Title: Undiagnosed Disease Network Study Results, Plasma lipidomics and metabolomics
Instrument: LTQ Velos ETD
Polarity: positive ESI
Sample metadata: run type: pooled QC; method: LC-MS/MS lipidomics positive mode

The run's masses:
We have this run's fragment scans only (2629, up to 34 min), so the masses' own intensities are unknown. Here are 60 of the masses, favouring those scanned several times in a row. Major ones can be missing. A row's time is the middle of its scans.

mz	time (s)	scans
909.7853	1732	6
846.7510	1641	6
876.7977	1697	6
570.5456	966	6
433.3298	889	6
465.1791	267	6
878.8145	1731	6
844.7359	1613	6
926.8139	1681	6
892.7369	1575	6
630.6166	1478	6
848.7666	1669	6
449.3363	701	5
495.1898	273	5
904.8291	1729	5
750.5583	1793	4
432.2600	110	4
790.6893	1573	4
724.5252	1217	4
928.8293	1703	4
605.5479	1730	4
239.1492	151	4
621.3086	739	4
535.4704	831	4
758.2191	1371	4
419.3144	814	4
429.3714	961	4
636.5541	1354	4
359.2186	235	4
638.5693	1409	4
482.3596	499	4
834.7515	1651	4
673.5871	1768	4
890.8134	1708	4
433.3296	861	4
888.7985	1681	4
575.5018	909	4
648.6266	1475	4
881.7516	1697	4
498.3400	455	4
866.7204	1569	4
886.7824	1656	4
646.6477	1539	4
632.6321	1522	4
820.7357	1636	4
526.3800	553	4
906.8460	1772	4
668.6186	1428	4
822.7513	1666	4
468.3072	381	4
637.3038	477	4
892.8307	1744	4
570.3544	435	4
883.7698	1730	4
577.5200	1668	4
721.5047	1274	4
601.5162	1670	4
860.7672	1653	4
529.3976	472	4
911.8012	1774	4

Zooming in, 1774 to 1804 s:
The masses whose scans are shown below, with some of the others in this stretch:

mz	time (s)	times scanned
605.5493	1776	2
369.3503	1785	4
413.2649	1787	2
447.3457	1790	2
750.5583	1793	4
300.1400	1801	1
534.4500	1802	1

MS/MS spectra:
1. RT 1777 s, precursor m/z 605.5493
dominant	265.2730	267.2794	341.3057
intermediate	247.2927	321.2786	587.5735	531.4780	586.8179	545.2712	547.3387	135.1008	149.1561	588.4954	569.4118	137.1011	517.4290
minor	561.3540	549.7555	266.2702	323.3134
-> The ion is C39H73O4+. A better scan would help confirm this.

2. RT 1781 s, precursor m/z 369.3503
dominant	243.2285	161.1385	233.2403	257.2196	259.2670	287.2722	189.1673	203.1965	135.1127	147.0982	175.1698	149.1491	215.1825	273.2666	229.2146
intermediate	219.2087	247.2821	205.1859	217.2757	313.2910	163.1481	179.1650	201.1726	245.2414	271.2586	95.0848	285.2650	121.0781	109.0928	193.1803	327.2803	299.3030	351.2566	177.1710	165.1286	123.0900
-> Tentative composition C27H45+. A better scan would help confirm this. Much of the strong signal is not assigned to this ion.

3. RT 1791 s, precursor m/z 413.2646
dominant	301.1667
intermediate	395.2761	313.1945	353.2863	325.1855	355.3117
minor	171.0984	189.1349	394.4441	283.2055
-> The ion is C24H38NaO4+. This ion alone may not settle the call.

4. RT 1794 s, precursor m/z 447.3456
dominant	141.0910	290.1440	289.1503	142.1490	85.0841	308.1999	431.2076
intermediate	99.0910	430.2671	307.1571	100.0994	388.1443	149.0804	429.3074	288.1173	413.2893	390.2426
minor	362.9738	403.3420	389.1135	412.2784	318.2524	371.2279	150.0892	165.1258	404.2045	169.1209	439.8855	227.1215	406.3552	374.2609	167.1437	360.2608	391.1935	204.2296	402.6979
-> Tentative composition C28H47O4+. Much of the strong signal is not assigned to this ion.

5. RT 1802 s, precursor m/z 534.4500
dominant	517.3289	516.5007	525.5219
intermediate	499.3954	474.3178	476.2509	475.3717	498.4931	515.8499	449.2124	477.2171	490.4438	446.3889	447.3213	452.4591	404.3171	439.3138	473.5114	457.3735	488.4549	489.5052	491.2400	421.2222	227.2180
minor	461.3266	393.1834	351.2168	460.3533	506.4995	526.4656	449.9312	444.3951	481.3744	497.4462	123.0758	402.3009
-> Tentative composition C33H60NO4+.

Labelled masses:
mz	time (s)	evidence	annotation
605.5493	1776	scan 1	probably C39H73O4+
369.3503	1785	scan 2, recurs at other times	tentatively C27H45+ (the spectrum may be mixed) (perhaps background, or a peak's tail)
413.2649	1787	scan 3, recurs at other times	probably C24H38NaO4+ (perhaps background, or a peak's tail)
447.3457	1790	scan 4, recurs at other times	tentatively C28H47O4+ (the spectrum may be mixed) (perhaps background, or a peak's tail)
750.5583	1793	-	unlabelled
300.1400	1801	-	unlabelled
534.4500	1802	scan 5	tentatively C33H60NO4+